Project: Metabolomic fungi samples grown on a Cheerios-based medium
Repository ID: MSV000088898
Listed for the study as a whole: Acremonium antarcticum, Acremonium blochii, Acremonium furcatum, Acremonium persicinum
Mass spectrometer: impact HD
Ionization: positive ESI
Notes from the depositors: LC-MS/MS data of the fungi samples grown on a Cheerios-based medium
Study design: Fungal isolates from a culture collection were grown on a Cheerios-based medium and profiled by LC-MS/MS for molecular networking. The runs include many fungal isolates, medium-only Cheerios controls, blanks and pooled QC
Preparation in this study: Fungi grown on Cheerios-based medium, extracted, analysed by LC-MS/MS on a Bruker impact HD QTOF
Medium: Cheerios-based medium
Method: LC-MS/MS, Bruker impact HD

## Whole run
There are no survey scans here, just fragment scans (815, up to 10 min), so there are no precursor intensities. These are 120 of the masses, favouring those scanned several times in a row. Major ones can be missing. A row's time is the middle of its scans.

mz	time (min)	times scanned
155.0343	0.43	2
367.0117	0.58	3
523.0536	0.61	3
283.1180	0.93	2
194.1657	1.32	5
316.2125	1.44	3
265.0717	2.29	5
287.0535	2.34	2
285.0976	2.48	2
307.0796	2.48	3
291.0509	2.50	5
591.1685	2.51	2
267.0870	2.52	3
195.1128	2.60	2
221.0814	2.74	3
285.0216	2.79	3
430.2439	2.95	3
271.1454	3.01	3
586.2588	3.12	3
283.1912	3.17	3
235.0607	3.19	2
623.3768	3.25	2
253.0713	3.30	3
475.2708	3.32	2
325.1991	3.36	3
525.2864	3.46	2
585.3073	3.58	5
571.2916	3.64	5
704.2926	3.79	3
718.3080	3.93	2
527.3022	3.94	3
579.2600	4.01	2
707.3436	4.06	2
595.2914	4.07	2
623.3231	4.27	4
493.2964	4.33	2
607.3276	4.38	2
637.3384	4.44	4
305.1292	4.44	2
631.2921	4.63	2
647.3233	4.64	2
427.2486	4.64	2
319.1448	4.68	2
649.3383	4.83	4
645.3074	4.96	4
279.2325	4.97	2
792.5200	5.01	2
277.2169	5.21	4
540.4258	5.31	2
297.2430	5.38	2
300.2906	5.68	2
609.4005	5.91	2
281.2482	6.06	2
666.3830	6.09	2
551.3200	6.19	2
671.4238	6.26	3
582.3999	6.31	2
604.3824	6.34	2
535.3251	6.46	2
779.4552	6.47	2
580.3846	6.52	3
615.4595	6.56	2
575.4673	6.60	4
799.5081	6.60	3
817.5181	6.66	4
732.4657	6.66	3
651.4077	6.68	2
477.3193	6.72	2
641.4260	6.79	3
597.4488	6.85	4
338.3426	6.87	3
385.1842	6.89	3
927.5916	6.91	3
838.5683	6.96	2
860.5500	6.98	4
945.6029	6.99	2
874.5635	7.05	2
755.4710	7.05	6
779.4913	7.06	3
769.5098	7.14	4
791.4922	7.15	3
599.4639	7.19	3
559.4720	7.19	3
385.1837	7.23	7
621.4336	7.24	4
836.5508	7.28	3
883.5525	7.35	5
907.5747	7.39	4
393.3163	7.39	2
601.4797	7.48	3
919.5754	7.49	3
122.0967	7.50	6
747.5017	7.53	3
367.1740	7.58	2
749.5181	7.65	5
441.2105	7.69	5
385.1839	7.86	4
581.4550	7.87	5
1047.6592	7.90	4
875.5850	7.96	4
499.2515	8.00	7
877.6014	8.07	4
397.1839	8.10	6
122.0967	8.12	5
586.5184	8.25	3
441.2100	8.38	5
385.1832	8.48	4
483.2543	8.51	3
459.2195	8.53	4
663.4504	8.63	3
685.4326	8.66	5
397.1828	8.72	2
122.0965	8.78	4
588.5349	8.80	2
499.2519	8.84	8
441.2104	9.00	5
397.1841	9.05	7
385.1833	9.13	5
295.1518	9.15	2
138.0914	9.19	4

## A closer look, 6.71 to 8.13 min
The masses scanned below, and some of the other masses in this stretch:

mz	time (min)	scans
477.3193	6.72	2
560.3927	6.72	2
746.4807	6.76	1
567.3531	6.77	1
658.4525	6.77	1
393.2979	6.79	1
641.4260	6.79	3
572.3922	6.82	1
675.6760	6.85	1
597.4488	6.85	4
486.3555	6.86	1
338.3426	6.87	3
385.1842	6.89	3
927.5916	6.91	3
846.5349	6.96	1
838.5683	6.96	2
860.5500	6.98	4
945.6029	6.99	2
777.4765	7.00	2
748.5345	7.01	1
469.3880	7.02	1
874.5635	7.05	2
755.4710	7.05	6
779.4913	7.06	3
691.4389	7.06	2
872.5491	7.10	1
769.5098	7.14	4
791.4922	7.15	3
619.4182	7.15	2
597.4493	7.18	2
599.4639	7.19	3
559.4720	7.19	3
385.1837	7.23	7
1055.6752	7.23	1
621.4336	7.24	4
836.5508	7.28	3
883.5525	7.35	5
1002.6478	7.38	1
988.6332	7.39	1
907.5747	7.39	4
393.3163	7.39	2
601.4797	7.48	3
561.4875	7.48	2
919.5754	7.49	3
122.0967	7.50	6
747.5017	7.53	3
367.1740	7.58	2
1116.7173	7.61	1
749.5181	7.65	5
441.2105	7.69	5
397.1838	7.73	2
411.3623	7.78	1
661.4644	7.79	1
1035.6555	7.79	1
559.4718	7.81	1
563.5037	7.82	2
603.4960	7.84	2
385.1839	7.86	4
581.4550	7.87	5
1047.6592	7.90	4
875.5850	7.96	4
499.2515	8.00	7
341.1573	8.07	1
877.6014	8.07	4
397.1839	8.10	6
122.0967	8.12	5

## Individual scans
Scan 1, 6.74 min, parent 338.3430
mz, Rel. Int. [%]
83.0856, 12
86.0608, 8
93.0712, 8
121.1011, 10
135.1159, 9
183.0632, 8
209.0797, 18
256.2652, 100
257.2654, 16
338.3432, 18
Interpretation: Likely formula C22H43NO ([M+H]+, ion C22H44NO+).
Peak formulas, by exact mass: 83.0856: C6H11+; 86.0608: C4H8NO+; 121.1011: C9H13+; 256.2652: C16H34NO+ (C6H10 lost); 338.3432: C22H44NO+ (precursor)

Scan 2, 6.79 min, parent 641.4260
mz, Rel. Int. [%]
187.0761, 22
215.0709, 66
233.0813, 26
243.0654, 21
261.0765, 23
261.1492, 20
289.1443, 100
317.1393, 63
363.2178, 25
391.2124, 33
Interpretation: Ion formula probably C35H61O10+. Another ion of the same compound would help confirm this.
Peak formulas, by exact mass: 187.0761: C12H11O2+; 215.0709: C13H11O3+; 233.0813: C13H13O4+; 243.0654: C14H11O4+; 261.0765: C14H13O5+; 261.1492: C16H21O3+; 289.1443: C17H21O4+; 317.1393: C18H21O5+; 363.2178: C21H31O5+

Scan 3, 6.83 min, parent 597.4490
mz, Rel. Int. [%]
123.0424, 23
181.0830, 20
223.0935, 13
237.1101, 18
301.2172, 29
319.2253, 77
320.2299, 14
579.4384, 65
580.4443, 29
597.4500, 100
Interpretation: Losses from the precursor: H2O to 579.4384.

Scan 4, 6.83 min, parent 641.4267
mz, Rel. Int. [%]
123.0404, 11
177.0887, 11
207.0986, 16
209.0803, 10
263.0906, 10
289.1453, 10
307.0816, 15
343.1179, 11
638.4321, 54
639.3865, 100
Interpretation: Ion formula probably C35H61O10+. Another ion of the same compound would help confirm this. Some main peaks are unassigned, so the spectrum may be mixed.

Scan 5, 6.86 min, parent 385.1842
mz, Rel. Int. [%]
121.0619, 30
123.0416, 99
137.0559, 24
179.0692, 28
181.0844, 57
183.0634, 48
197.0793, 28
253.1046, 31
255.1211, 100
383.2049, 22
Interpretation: Ion formula probably C17H30NaO8+.
Peak formulas, by exact mass: 121.0619: C6H10NaO+; 179.0692: C8H12NaO3+; 181.0844: C8H14NaO3+; 183.0634: C7H12NaO4+; 197.0793: C8H14NaO4+ (C9H16O4 lost); 253.1046: C11H18NaO5+ (C6H12O3 lost); 255.1211: C11H20NaO5+ (C6H10O3 lost)

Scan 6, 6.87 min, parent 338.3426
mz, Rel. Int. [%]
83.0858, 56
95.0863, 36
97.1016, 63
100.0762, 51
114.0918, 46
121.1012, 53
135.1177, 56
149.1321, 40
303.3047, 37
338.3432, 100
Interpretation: Likely formula C22H43NO ([M+H]+, ion C22H44NO+). Likely class: Fatty Acyls.
Peak formulas, by exact mass: 83.0858: C6H11+; 95.0863: C7H11+; 97.1016: C7H13+; 100.0762: C5H10NO+; 114.0918: C6H12NO+; 121.1012: C9H13+; 135.1177: C10H15+; 149.1321: C11H17+; 303.3047: C22H39+ (H2O + NH3 lost); 338.3432: C22H44NO+ (precursor)

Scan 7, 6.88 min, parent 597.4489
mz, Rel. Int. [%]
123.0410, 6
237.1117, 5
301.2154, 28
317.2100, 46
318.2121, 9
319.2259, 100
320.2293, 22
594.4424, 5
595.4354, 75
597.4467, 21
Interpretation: Ion formula probably C36H62NaO5+.
Peak formulas, by exact mass: 301.2154: C18H30NaO2+; 317.2100: C18H30NaO3+; 319.2259: C18H32NaO3+; 597.4467: C36H62NaO5+ (precursor)

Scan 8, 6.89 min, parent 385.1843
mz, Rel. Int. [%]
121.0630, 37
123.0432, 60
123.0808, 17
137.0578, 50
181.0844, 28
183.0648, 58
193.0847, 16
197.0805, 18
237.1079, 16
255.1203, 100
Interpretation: Ion formula probably C17H30NaO8+.
Peak formulas, by exact mass: 121.0630: C6H10NaO+; 123.0808: C8H11O+; 137.0578: C6H10NaO2+; 181.0844: C8H14NaO3+; 183.0648: C9H11O4+; 193.0847: C9H14NaO3+ (C8H16O5 lost); 197.0805: C10H13O4+; 255.1203: C11H20NaO5+ (C6H10O3 lost)

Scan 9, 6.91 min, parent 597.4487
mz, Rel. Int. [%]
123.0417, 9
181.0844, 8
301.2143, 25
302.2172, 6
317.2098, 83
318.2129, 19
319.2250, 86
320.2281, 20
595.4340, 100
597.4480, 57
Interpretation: Ion formula probably C36H62NaO5+.
Peak formulas, by exact mass: 181.0844: C8H14NaO3+; 301.2143: C18H30NaO2+; 317.2098: C18H30NaO3+; 319.2250: C18H32NaO3+; 597.4480: C36H62NaO5+ (precursor)

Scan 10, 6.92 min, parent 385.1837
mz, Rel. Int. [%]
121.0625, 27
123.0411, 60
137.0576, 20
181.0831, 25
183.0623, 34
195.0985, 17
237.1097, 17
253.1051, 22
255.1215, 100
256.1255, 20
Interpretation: Ion formula probably C17H30NaO8+.
Peak formulas, by exact mass: 121.0625: C6H10NaO+; 137.0576: C6H10NaO2+; 181.0831: C8H14NaO3+; 237.1097: C11H18NaO4+ (C6H12O4 lost); 253.1051: C11H18NaO5+ (C6H12O3 lost); 255.1215: C11H20NaO5+ (C6H10O3 lost)

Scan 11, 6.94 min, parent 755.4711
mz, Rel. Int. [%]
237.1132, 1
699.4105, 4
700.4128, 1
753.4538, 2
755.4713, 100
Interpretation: Ion formula probably C42H68NaO10+.
Peak formulas, by exact mass: 237.1132: C13H17O4+; 699.4105: C38H60NaO10+ (C4H8 lost); 755.4713: C42H68NaO10+ (precursor)

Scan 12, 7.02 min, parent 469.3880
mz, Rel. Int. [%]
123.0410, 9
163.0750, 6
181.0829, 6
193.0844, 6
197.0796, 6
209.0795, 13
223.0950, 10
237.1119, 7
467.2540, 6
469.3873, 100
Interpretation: Unknown.

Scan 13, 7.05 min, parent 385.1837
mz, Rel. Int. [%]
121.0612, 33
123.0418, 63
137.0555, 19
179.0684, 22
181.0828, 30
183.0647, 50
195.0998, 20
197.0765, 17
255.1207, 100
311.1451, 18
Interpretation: No annotation.

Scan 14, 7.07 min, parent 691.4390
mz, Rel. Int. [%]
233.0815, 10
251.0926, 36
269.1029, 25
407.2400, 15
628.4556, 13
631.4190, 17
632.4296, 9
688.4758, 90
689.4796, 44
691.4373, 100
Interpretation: Likely formula C37H64O10 ([M+Na]+, ion C37H64NaO10+).

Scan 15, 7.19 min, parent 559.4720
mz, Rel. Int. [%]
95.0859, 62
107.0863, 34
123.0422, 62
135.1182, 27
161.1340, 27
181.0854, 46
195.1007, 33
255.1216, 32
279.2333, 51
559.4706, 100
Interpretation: Ion formula probably C36H63O4+. A better scan would help confirm this.

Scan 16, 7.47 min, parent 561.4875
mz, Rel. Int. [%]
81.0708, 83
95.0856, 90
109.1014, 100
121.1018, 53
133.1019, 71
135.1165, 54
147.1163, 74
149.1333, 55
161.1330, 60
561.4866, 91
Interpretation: Ion formula C36H65O4+; adduct and structure open. Likely class: Fatty Acyls.
Peak formulas, by exact mass: 81.0708: C6H9+; 95.0856: C7H11+; 109.1014: C8H13+; 121.1018: C9H13+; 133.1019: C10H13+; 135.1165: C10H15+; 147.1163: C11H15+; 149.1333: C11H17+; 161.1330: C12H17+; 561.4866: C36H65O4+ (precursor)

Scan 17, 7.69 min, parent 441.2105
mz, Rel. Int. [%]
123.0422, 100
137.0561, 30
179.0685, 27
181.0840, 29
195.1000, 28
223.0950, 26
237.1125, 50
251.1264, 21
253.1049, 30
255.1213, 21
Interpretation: Likely formula C20H34O9 ([M+Na]+, ion C20H34NaO9+).
Peak formulas, by exact mass: 179.0685: C8H12NaO3+; 181.0840: C8H14NaO3+; 195.1000: C9H16NaO3+; 223.0950: C10H16NaO4+; 237.1125: C13H17O4+; 251.1264: C12H20NaO4+ (C8H14O5 lost); 253.1049: C11H18NaO5+ (C9H16O4 lost); 255.1213: C11H20NaO5+ (C9H14O4 lost)

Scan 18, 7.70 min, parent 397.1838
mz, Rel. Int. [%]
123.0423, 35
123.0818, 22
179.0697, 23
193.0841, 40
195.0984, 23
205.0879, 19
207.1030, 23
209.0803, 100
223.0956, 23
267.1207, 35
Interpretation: Ion formula C18H30NaO8+; adduct and structure open. A better scan would help confirm this.

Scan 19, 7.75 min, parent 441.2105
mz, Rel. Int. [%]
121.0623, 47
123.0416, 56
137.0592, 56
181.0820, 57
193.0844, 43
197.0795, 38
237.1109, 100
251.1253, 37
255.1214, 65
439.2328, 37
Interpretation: Likely formula C20H34O9 ([M+Na]+, ion C20H34NaO9+). A better scan would help confirm this.
Peak formulas, by exact mass: 121.0623: C6H10NaO+; 137.0592: C8H9O2+; 193.0844: C9H14NaO3+; 197.0795: C8H14NaO4+; 237.1109: C11H18NaO4+; 251.1253: C12H20NaO4+ (C8H14O5 lost); 255.1214: C11H20NaO5+ (C9H14O4 lost)

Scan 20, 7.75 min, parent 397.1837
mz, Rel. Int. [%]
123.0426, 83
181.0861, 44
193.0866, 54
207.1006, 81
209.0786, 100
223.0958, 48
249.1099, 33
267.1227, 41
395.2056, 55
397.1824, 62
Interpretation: Likely formula C18H30O8 ([M+Na]+, ion C18H30NaO8+). A better scan would help confirm this.
Peak formulas, by exact mass: 181.0861: C10H13O3+; 193.0866: C11H13O3+; 207.1006: C10H16NaO3+ (C8H14O5 lost); 209.0786: C9H14NaO4+ (C9H16O4 lost); 249.1099: C12H18NaO4+ (C6H12O4 lost); 267.1227: C14H19O5+; 397.1824: C18H30NaO8+ (precursor)

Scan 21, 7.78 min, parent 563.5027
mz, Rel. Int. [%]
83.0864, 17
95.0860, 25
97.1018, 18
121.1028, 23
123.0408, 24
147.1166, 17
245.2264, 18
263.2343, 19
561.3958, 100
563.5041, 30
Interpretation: Fragments with one fitting formula: 97.1018 C7H13+, 95.0860 C7H11+.

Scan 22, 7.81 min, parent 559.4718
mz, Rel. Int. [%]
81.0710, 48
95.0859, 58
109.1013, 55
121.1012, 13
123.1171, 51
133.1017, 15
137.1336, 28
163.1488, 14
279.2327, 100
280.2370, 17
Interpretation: Ion formula C36H63O4+; adduct and structure open. Likely class: Fatty Acyls.
Peak formulas, by exact mass: 81.0710: C6H9+; 95.0859: C7H11+; 109.1013: C8H13+; 121.1012: C9H13+; 123.1171: C9H15+; 133.1017: C10H13+; 137.1336: C10H17+; 163.1488: C12H19+; 279.2327: C18H31O2+

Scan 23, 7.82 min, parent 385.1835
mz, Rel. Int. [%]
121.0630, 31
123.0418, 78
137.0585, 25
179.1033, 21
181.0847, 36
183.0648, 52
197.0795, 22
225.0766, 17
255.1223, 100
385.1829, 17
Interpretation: Ion formula probably C17H30NaO8+.
Peak formulas, by exact mass: 121.0630: C6H10NaO+; 137.0585: C6H10NaO2+; 181.0847: C8H14NaO3+; 183.0648: C9H11O4+; 197.0795: C8H14NaO4+ (C9H16O4 lost); 385.1829: C17H30NaO8+ (precursor)

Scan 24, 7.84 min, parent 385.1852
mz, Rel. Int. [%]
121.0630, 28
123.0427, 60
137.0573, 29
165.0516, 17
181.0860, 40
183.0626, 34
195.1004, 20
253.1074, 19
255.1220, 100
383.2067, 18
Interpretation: Ion formula probably C17H30NaO8+.
Peak formulas, by exact mass: 121.0630: C6H10NaO+; 137.0573: C6H10NaO2+; 181.0860: C10H13O3+; 183.0626: C7H12NaO4+; 195.1004: C9H16NaO3+ (C8H14O5 lost); 255.1220: C11H20NaO5+ (C6H10O3 lost)

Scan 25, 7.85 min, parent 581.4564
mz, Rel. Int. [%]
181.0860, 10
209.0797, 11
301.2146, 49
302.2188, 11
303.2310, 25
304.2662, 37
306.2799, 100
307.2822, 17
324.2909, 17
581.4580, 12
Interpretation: Ion formula probably C36H62NaO4+. A better scan would help confirm this. Some main peaks are unassigned, so the spectrum may be mixed.

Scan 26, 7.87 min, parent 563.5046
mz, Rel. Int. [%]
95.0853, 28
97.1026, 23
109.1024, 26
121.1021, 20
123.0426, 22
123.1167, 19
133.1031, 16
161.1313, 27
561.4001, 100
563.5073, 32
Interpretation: Ion formula probably C36H67O4+. The call may need more than this one scan.

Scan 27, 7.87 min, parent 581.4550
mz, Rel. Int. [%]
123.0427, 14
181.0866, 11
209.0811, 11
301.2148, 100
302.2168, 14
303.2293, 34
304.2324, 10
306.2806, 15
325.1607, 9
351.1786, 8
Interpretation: Likely formula C36H62O4 ([M+Na]+, ion C36H62NaO4+). Likely class: Fatty Acyls.
Chance of each structure for C36H62O4 [M+Na]+: FAHFA 18:2/18:2, CCCCCC=CCC=CCCCCCCCC(=O)OC(C=CCC=CCCCCC)CCCCCCC(=O)O: 22%; CCCCCC=CCC=CCCCCCCCC(=O)OC(C=CC=CCCCCCCCC(=O)O)CCCCC: 12%; CCCCCC=CCC=CCCCCCCCC(=O)OC(CC=CCC=CCCCCCCCC(=O)O)CCC: 4%; CCCCCC=CC=CC(CCCCCCCC(=O)O)OC(=O)CCCCCCCC=CCC=CCCCCC: 3%; other: 59%
Peak formulas, by exact mass: 181.0866: C10H13O3+; 209.0811: C11H13O4+; 301.2148: C18H30NaO2+

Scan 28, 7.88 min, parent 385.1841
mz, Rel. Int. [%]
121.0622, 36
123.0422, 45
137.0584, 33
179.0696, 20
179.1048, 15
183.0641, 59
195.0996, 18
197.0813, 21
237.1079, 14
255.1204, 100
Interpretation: Ion formula probably C17H30NaO8+.
Peak formulas, by exact mass: 121.0622: C6H10NaO+; 137.0584: C6H10NaO2+; 179.1048: C9H16NaO2+; 183.0641: C7H12NaO4+; 195.0996: C9H16NaO3+ (C8H14O5 lost); 197.0813: C10H13O4+; 255.1204: C11H20NaO5+ (C6H10O3 lost)

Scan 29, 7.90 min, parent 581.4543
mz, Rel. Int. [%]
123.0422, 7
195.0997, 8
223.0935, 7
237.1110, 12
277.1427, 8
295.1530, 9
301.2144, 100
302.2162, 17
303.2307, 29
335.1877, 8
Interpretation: Likely formula C36H62O4 ([M+Na]+, ion C36H62NaO4+). Likely class: Fatty Acyls.
Chance of each structure for C36H62O4 [M+Na]+: FAHFA 18:2/18:2, CCCCCC=CCC=CCCCCCCCC(=O)OC(C=CCC=CCCCCC)CCCCCCC(=O)O: 22%; CCCCCC=CCC=CCCCCCCCC(=O)OC(C=CC=CCCCCCCCC(=O)O)CCCCC: 12%; CCCCCC=CCC=CCCCCCCCC(=O)OC(CC=CCC=CCCCCCCCC(=O)O)CCC: 4%; CCCCCC=CC=CC(CCCCCCCC(=O)O)OC(=O)CCCCCCCC=CCC=CCCCCC: 3%; other: 59%
Peak formulas, by exact mass: 195.0997: C9H16NaO3+; 237.1110: C11H18NaO4+; 277.1427: C14H22NaO4+; 301.2144: C18H30NaO2+; 303.2307: C18H32NaO2+

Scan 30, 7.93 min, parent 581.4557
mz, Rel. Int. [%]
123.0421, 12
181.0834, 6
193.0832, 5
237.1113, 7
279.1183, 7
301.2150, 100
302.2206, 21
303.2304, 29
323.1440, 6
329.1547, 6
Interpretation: Likely formula C36H62O4 ([M+Na]+, ion C36H62NaO4+). Likely class: Fatty Acyls.
Chance of each structure for C36H62O4 [M+Na]+: FAHFA 18:2/18:2, CCCCCC=CCC=CCCCCCCCC(=O)OC(C=CCC=CCCCCC)CCCCCCC(=O)O: 22%; CCCCCC=CCC=CCCCCCCCC(=O)OC(C=CC=CCCCCCCCC(=O)O)CCCCC: 12%; CCCCCC=CCC=CCCCCCCCC(=O)OC(CC=CCC=CCCCCCCCC(=O)O)CCC: 4%; CCCCCC=CC=CC(CCCCCCCC(=O)O)OC(=O)CCCCCCCC=CCC=CCCCCC: 3%; other: 59%
Peak formulas, by exact mass: 181.0834: C8H14NaO3+; 193.0832: C9H14NaO3+; 237.1113: C11H18NaO4+; 301.2150: C18H30NaO2+; 303.2304: C18H32NaO2+

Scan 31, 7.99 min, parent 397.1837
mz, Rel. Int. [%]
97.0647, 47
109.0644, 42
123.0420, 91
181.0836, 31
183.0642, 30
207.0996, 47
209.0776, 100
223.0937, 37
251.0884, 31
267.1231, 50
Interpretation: Likely formula C18H30O8 ([M+Na]+, ion C18H30NaO8+). A better scan would help confirm this.
Peak formulas, by exact mass: 97.0647: C6H9O+; 109.0644: C7H9O+; 181.0836: C8H14NaO3+; 183.0642: C7H12NaO4+; 207.0996: C10H16NaO3+ (C8H14O5 lost); 267.1231: C14H19O5+

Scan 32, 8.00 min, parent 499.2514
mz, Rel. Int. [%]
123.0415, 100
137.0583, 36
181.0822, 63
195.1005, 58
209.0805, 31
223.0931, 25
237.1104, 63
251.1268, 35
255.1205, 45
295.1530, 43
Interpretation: Unknown.

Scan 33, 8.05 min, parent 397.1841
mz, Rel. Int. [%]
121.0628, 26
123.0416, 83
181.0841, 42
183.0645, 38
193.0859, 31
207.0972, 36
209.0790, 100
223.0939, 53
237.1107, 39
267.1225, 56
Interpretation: Likely formula C18H30O8 ([M+Na]+, ion C18H30NaO8+). A better scan would help confirm this.
Peak formulas, by exact mass: 121.0628: C6H10NaO+; 181.0841: C8H14NaO3+; 193.0859: C11H13O3+; 209.0790: C9H14NaO4+ (C9H16O4 lost); 223.0939: C10H16NaO4+ (C8H14O4 lost); 237.1107: C11H18NaO4+ (C7H12O4 lost); 267.1225: C14H19O5+

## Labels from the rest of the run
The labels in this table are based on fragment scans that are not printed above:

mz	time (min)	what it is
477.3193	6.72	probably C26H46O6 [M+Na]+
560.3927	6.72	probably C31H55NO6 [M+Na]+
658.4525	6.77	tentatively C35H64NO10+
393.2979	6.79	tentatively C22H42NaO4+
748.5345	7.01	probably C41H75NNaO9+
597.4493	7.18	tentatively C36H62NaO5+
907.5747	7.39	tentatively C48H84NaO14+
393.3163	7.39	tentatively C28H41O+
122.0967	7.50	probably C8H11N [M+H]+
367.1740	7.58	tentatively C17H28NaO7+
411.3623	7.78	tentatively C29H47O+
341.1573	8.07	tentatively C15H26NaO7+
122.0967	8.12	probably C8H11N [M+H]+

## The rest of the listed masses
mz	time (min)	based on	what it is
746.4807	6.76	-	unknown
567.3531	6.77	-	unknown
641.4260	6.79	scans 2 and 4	tentatively C35H61O10+
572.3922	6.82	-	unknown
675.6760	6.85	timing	probably [2M+H]+ of the molecule that gives 338.3426 (C22H43NO)
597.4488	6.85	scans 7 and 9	tentatively C36H62NaO5+
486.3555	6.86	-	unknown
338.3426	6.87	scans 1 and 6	probably C22H43NO [M+H]+
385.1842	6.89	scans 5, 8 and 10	tentatively C17H30NaO8+
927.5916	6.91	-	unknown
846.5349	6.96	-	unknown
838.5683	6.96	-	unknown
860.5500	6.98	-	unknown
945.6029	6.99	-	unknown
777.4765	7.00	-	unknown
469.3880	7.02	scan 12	unknown
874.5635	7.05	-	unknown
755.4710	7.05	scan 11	tentatively C42H68NaO10+
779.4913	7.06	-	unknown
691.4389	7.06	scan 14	probably C37H64O10 [M+Na]+
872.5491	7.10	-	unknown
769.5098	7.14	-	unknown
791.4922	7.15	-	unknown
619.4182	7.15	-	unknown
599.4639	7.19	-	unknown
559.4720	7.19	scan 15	tentatively C36H63O4+
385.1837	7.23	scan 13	unknown
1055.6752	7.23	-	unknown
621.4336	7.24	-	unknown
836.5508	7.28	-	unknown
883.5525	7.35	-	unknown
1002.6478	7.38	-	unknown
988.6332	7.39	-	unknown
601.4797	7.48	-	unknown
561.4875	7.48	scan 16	C36H65O4+
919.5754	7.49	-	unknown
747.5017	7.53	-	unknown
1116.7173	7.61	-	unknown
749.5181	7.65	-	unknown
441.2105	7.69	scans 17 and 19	probably C20H34O9 [M+Na]+
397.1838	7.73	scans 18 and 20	probably C18H30O8 [M+Na]+
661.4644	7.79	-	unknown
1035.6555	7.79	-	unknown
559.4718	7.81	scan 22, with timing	probably [M+H]+ of the molecule that gives 581.4550 (C36H62O4)
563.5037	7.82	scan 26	tentatively C36H67O4+
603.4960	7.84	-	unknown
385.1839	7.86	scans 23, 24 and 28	tentatively C17H30NaO8+
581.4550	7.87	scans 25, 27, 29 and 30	probably C36H62O4 [M+Na]+
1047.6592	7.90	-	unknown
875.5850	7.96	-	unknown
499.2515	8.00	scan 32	unknown
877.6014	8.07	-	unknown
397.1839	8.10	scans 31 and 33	probably C18H30O8 [M+Na]+

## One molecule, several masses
- At 6.87 min, 2 masses probably come from one molecule, C22H43NO: 338.3426 [M+H]+ and 675.6760 [2M+H]+.
- At 7.87 min, 2 masses probably come from one molecule, C36H62O4: 581.4550 [M+Na]+ and 559.4718 [M+H]+.